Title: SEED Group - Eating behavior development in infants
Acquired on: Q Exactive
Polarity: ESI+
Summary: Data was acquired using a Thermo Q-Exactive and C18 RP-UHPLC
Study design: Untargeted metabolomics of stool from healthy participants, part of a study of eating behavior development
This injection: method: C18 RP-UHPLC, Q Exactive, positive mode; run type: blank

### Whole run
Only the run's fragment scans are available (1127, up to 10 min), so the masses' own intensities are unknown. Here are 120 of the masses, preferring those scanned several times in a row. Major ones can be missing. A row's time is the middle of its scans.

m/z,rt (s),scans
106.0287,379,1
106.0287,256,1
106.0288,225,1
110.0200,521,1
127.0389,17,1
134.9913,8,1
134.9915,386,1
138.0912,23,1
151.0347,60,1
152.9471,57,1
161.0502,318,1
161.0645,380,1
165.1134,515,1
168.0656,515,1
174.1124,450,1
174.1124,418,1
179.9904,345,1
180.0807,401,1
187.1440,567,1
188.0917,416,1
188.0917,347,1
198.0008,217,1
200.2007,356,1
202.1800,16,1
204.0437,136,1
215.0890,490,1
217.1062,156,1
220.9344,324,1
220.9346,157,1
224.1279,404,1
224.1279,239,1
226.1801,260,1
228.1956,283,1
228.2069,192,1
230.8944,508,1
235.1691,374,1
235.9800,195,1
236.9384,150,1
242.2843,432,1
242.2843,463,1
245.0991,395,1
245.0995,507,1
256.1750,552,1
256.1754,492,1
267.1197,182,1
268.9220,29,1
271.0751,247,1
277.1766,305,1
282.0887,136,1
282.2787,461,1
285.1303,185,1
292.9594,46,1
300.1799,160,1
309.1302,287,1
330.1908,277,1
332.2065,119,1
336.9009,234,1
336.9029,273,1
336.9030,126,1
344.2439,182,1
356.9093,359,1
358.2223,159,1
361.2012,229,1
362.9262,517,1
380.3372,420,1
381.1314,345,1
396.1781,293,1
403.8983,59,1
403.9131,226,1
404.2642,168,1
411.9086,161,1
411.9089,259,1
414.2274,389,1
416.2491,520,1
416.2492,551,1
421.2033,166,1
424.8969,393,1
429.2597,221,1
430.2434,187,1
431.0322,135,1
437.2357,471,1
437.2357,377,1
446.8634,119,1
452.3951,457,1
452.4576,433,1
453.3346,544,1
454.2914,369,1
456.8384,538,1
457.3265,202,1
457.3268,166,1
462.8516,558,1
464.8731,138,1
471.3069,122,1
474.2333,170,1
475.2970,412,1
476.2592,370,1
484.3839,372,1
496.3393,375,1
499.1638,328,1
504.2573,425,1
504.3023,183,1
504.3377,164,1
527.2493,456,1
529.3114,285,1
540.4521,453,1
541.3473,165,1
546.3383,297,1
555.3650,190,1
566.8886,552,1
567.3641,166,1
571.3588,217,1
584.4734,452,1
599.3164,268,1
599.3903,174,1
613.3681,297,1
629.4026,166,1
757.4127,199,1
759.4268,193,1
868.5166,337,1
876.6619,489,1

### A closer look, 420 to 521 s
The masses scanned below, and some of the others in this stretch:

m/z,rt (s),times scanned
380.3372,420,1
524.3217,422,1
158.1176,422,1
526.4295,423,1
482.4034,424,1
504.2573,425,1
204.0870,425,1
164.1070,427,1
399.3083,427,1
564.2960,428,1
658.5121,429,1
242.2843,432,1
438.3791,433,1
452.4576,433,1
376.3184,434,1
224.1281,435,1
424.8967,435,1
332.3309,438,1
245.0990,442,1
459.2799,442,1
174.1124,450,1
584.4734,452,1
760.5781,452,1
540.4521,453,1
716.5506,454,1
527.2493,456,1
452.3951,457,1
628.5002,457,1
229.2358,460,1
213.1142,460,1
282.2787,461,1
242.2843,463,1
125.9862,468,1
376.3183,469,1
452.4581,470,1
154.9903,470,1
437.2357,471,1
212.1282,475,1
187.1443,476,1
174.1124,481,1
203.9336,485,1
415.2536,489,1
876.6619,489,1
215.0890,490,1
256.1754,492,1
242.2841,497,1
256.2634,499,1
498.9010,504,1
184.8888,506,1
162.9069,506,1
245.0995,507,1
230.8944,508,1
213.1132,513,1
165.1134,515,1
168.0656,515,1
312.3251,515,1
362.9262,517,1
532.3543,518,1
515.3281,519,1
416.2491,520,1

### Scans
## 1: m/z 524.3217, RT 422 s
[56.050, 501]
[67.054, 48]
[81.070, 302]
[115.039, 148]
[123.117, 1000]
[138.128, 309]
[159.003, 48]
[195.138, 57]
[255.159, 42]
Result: Assigned ions: 123.117 C9H15+, 56.050 C3H6N+. Best ion formula, uncertain: C28H46NO8+.

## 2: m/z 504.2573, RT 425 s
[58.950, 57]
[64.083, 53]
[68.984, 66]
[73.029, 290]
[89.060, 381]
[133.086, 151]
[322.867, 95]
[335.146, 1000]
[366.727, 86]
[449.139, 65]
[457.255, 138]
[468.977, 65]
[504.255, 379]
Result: Low-mass fragments fit 133.086 C6H13O3+, 89.060 C4H9O2+, 73.029 C3H5O2+. Often a marker: 133.086 (polyethylene glycol unit), 89.060 (polyethylene glycol unit); isomers are possible. Candidate ion formulas, none certain: C25H39NNaO8+, score 0.22.

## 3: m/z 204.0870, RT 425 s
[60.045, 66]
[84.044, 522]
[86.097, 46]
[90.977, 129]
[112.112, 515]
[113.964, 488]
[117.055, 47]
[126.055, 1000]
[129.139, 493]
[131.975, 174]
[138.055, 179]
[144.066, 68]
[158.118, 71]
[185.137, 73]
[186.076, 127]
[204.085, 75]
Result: Mass differences fit H2O to 186.076. Tentatively N-acetylglucosamine, CC(=O)NC1C(O)OC(CO)C(O)C1O or a related isomer (C8H15NO6, [M+H-H2O]+).
Structure candidates for C8H15NO6 [M+H-H2O]+, most likely first:
- N-acetylglucosamine, CC(=O)NC1C(O)OC(CO)C(O)C1O, p=15%
- other, p=85%

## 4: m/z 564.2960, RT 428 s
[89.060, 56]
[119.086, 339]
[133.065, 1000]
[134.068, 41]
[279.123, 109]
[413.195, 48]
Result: Fragment formulas: 413.195 C24H29O6+, 279.123 C15H19O5+, 133.065 C9H9O+, 119.086 C9H11+. Best ion formula, uncertain: C33H42NO7+.

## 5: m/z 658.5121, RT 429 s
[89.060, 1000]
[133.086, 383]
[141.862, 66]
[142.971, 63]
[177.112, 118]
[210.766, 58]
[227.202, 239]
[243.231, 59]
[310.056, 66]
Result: Tentatively C13-Alcohol-10-ethoxylate, CCCCCCCCCCCCCOCCOCCOCCOCCOCCOCCOCCOCCOCCOCCO or a related isomer (C33H68O11, [M+NH4]+). Likely class: Organooxygen compounds.
Structure candidates for C33H68O11 [M+NH4]+, most likely first:
- C13-Alcohol-10-ethoxylate, CCCCCCCCCCCCCOCCOCCOCCOCCOCCOCCOCCOCCOCCOCCO, p=43%
- CC(C)CCCCCCCCCCOCCOCCOCCOCCOCCOCCOCCOCCOCCOCCO, p=5%
- other, p=52%

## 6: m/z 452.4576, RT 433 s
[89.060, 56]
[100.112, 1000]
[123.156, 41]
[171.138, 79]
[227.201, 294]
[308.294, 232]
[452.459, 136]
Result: Low-mass fragments fit 171.138 C10H19O2+, 100.112 C6H14N+, 89.060 C4H9O2+. Candidate ion formulas, none certain: C28H58N3O+, score 0.31.

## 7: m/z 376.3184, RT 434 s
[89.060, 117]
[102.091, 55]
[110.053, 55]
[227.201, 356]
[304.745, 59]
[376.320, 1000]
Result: Low-mass fragments fit 102.091 C5H12NO+, 89.060 C4H9O2+. Often a marker: 89.060 (polyethylene glycol unit); isomers are possible.

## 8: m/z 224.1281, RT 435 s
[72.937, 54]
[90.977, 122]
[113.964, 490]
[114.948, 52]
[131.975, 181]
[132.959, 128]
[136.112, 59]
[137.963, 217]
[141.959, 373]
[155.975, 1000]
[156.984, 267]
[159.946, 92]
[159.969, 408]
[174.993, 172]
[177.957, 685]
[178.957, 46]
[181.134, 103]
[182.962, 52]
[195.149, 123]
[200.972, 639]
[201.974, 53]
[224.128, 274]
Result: Best ion formula, uncertain: C12H18NO3+. This spectrum alone may not be enough to confirm it. Much of the strong signal is not assigned to this ion.

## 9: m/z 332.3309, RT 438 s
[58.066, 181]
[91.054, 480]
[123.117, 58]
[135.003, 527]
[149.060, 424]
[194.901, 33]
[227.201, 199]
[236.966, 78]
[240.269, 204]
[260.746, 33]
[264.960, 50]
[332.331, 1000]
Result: The ion is C23H42N+. A better scan would help confirm this.

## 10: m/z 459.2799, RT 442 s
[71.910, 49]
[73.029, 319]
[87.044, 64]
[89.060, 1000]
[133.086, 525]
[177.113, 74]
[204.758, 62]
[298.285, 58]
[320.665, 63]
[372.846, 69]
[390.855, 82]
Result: Likely decaethylene glycol, OCCOCCOCCOCCOCCOCCOCCOCCOCCOCCO (C20H42O11, [M+H]+).
Structure candidates for C20H42O11 [M+H]+, most likely first:
- decaethylene glycol, OCCOCCOCCOCCOCCOCCOCCOCCOCCOCCO, p=90%
- other, p=10%

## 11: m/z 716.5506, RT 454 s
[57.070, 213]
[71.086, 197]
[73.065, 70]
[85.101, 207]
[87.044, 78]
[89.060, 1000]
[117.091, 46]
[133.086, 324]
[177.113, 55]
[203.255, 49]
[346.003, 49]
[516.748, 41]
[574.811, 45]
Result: Fragment formulas: 133.086 C6H13O3+, 89.060 C4H9O2+, 57.070 C4H9+. Tentatively CCCCCCCCCCCCCCOCCOCCOCCOCCOCCOCCOCCOCCOCCOCCOCCO or a related isomer (C36H74O12, [M+NH4]+). Likely class: Organooxygen compounds.

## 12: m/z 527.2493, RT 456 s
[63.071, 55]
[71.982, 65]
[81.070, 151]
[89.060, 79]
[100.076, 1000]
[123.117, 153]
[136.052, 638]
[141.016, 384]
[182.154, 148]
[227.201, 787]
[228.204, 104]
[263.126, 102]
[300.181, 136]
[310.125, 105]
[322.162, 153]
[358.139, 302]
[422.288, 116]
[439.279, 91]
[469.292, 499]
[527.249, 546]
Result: Best ion formula, uncertain: C24H41ClN2NaO7+.

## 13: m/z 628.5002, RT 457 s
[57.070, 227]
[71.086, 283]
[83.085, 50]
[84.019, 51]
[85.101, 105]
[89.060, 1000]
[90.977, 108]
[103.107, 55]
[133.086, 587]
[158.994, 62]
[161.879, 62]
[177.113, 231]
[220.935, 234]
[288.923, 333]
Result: Assigned product ions: 177.113 C8H17O4+, 133.086 C6H13O3+, 89.060 C4H9O2+, 71.086 C5H11+. Tentatively CCCCCCCCCCCCCCOCCOCCOCCOCCOCCOCCOCCOCCOCCO or a related isomer (C32H66O10, [M+NH4]+). Likely class: Organooxygen compounds.

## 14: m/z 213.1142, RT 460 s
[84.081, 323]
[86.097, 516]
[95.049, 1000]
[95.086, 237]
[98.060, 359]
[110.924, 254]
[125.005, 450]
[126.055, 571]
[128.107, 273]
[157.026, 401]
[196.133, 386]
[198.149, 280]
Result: Low-mass fragments fit 95.086 C7H11+, 86.097 C5H12N+, 84.081 C5H10N+. Often a marker: 86.097 (leucine or isoleucine immonium), 84.081 (lysine or pipecolate immonium); isomers are possible.

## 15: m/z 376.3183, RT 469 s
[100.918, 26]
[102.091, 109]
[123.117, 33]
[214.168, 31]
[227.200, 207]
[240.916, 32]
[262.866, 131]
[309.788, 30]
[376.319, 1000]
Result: Best ion formula, uncertain: C24H42NO2+. A better scan would help confirm this.
Structure candidates for C24H41NO2 [M+H]+, most likely first:
- N-[2-(4-hydroxyphenyl)ethyl]hexadecanamide, CCCCCCCCCCCCCCCC(=O)NCCc1ccc(O)cc1, p=26%
- other, p=74%

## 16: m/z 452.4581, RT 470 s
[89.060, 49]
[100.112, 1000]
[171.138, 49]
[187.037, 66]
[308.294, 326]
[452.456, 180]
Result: Low-mass fragments fit 100.112 C6H14N+. Candidate ion formulas, none certain: C28H58N3O+, score 0.14.

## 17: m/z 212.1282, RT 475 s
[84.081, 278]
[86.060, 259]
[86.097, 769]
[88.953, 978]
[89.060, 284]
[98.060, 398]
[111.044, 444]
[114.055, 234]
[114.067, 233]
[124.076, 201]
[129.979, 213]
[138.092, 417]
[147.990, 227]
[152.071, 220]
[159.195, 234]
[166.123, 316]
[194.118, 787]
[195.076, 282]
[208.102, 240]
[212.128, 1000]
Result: Mass differences fit H2O to 194.118, CH2O2 to 166.123. Fragments: 194.118 C11H16NO2+, 111.044 C6H7O2+, 86.097 C5H12N+. The ion is C11H18NO3+.
Structure candidates for C11H17NO3 [M+H]+, most likely first:
- Dioxethedrin, CCNC(C)C(O)c1ccc(O)c(O)c1, p=6%
- 4-methyl-2-(pent-4-ynoylamino)pentanoic acid, C#CCCC(=O)NC(CC(C)C)C(=O)O, p=4%
- other, p=90%

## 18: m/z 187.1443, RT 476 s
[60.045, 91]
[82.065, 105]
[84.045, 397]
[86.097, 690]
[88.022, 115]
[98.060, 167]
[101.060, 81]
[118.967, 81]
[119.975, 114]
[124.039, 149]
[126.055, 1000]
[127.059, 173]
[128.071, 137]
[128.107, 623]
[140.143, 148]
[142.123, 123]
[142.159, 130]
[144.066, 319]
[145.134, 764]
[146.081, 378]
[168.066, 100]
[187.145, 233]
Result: Mass differences fit C2H2O to 145.134, CH3NO to 142.123, C3H9N to 128.071. Ion C9H19N2O2+, likely [M+H]+ of C9H18N2O2; structure open. Likely class: Carboxylic acids and derivatives.
Structure candidates for C9H18N2O2 [M+H]+, most likely first:
- N-(5-acetamidopentyl)acetamide, CC(=O)NCCCCCNC(C)=O, p=23%
- other, p=77%

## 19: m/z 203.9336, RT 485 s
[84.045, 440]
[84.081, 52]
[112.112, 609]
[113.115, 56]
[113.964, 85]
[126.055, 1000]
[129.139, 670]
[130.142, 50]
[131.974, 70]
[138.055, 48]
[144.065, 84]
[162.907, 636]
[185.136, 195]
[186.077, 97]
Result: No confident match or formula.

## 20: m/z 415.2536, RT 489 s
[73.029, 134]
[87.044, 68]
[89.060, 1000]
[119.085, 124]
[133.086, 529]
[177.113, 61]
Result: Assigned product ions: 133.086 C6H13O3+, 89.060 C4H9O2+. Likely Nonaethylene glycol, OCCOCCOCCOCCOCCOCCOCCOCCOCCO (C18H38O10, [M+H]+).
Structure candidates for C18H38O10 [M+H]+, most likely first:
- Nonaethylene glycol, OCCOCCOCCOCCOCCOCCOCCOCCOCCO, p=88%
- other, p=12%

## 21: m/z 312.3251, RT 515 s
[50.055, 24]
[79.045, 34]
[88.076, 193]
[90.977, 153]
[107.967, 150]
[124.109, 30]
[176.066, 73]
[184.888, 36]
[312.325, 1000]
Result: Best ion formula, uncertain: C20H42NO+.

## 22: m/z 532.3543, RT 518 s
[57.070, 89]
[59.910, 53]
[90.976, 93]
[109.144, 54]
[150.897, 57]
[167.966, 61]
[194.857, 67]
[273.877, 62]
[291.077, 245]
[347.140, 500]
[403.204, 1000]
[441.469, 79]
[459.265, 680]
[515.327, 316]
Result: Mass differences fit NH3 to 515.327. Best ion formula, uncertain: C31H51NO4P+. This ion alone may not settle the call.

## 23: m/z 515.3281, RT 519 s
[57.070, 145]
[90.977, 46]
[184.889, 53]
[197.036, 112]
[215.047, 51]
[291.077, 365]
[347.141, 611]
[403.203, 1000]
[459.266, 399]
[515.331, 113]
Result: Mass differences fit C4H8 to 459.266. Assigned ions: 403.203 C23H32O4P+, 347.141 C19H24O4P+. Ion C31H48O4P+, likely [M+H]+ of C31H47O4P; structure open.

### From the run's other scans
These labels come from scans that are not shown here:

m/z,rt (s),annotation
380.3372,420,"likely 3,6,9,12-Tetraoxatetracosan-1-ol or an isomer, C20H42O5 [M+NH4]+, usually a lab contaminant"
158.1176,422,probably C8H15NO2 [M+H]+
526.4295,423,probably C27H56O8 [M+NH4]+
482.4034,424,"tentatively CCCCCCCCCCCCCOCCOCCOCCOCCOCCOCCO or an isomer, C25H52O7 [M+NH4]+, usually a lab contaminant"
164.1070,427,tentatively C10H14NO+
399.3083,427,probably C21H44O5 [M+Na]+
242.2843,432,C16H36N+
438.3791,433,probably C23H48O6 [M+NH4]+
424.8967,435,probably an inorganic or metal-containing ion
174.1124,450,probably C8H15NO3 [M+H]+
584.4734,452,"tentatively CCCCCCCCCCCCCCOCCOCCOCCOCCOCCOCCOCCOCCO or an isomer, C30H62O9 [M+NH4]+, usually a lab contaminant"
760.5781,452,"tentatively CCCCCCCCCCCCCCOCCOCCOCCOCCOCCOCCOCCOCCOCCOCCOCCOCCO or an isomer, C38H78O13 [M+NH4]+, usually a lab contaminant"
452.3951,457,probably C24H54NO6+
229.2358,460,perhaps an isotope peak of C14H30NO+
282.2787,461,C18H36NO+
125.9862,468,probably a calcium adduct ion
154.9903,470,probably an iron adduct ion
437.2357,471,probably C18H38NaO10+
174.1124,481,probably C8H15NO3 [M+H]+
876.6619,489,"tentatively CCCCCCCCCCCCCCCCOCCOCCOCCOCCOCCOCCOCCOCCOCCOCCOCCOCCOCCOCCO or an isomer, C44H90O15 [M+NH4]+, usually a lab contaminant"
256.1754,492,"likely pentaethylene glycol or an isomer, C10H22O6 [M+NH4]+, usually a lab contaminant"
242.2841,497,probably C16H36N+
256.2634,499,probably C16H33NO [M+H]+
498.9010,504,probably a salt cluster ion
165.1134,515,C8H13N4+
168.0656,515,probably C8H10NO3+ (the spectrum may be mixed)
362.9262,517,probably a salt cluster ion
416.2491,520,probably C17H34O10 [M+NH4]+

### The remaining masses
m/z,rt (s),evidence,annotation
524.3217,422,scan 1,tentatively C28H46NO8+
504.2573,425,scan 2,unknown
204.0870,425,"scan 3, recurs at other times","tentatively N-acetylglucosamine or an isomer, C8H15NO6 [M+H-H2O]+ (perhaps background, or a peak's tail)"
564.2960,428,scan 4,tentatively C33H42NO7+
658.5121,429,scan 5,"tentatively C13-Alcohol-10-ethoxylate or an isomer, C33H68O11 [M+NH4]+, usually a lab contaminant"
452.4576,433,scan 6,unknown
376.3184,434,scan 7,unknown
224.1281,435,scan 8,tentatively C12H18NO3+ (the spectrum may be mixed)
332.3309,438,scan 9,probably C23H42N+
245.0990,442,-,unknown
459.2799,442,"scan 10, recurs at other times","likely decaethylene glycol, C20H42O11 [M+H]+, usually a lab contaminant (perhaps background, or a peak's tail)"
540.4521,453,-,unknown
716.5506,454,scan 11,"tentatively CCCCCCCCCCCCCCOCCOCCOCCOCCOCCOCCOCCOCCOCCOCCOCCO or an isomer, C36H74O12 [M+NH4]+, usually a lab contaminant"
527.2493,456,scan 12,tentatively C24H41ClN2NaO7+
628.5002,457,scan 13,"tentatively CCCCCCCCCCCCCCOCCOCCOCCOCCOCCOCCOCCOCCOCCO or an isomer, C32H66O10 [M+NH4]+, usually a lab contaminant"
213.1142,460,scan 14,unknown
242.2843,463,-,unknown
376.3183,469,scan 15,tentatively C24H42NO2+
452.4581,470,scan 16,unknown
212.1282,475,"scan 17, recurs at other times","C11H18NO3+ (perhaps background, or a peak's tail)"
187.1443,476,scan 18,probably C9H18N2O2 [M+H]+
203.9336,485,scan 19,unknown
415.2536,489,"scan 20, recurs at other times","likely Nonaethylene glycol, C18H38O10 [M+H]+, usually a lab contaminant (perhaps background, or a peak's tail)"
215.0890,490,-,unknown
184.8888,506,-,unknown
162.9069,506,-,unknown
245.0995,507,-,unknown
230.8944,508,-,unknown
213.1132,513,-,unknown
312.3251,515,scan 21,tentatively C20H42NO+
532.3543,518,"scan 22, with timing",probably [M+NH4]+ of the molecule that gives 515.3281 (C31H47O4P)
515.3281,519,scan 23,probably C31H47O4P [M+H]+

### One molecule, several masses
- At 519 s, 2 masses probably come from one molecule, C31H47O4P: 515.3281 [M+H]+ and 532.3543 [M+NH4]+.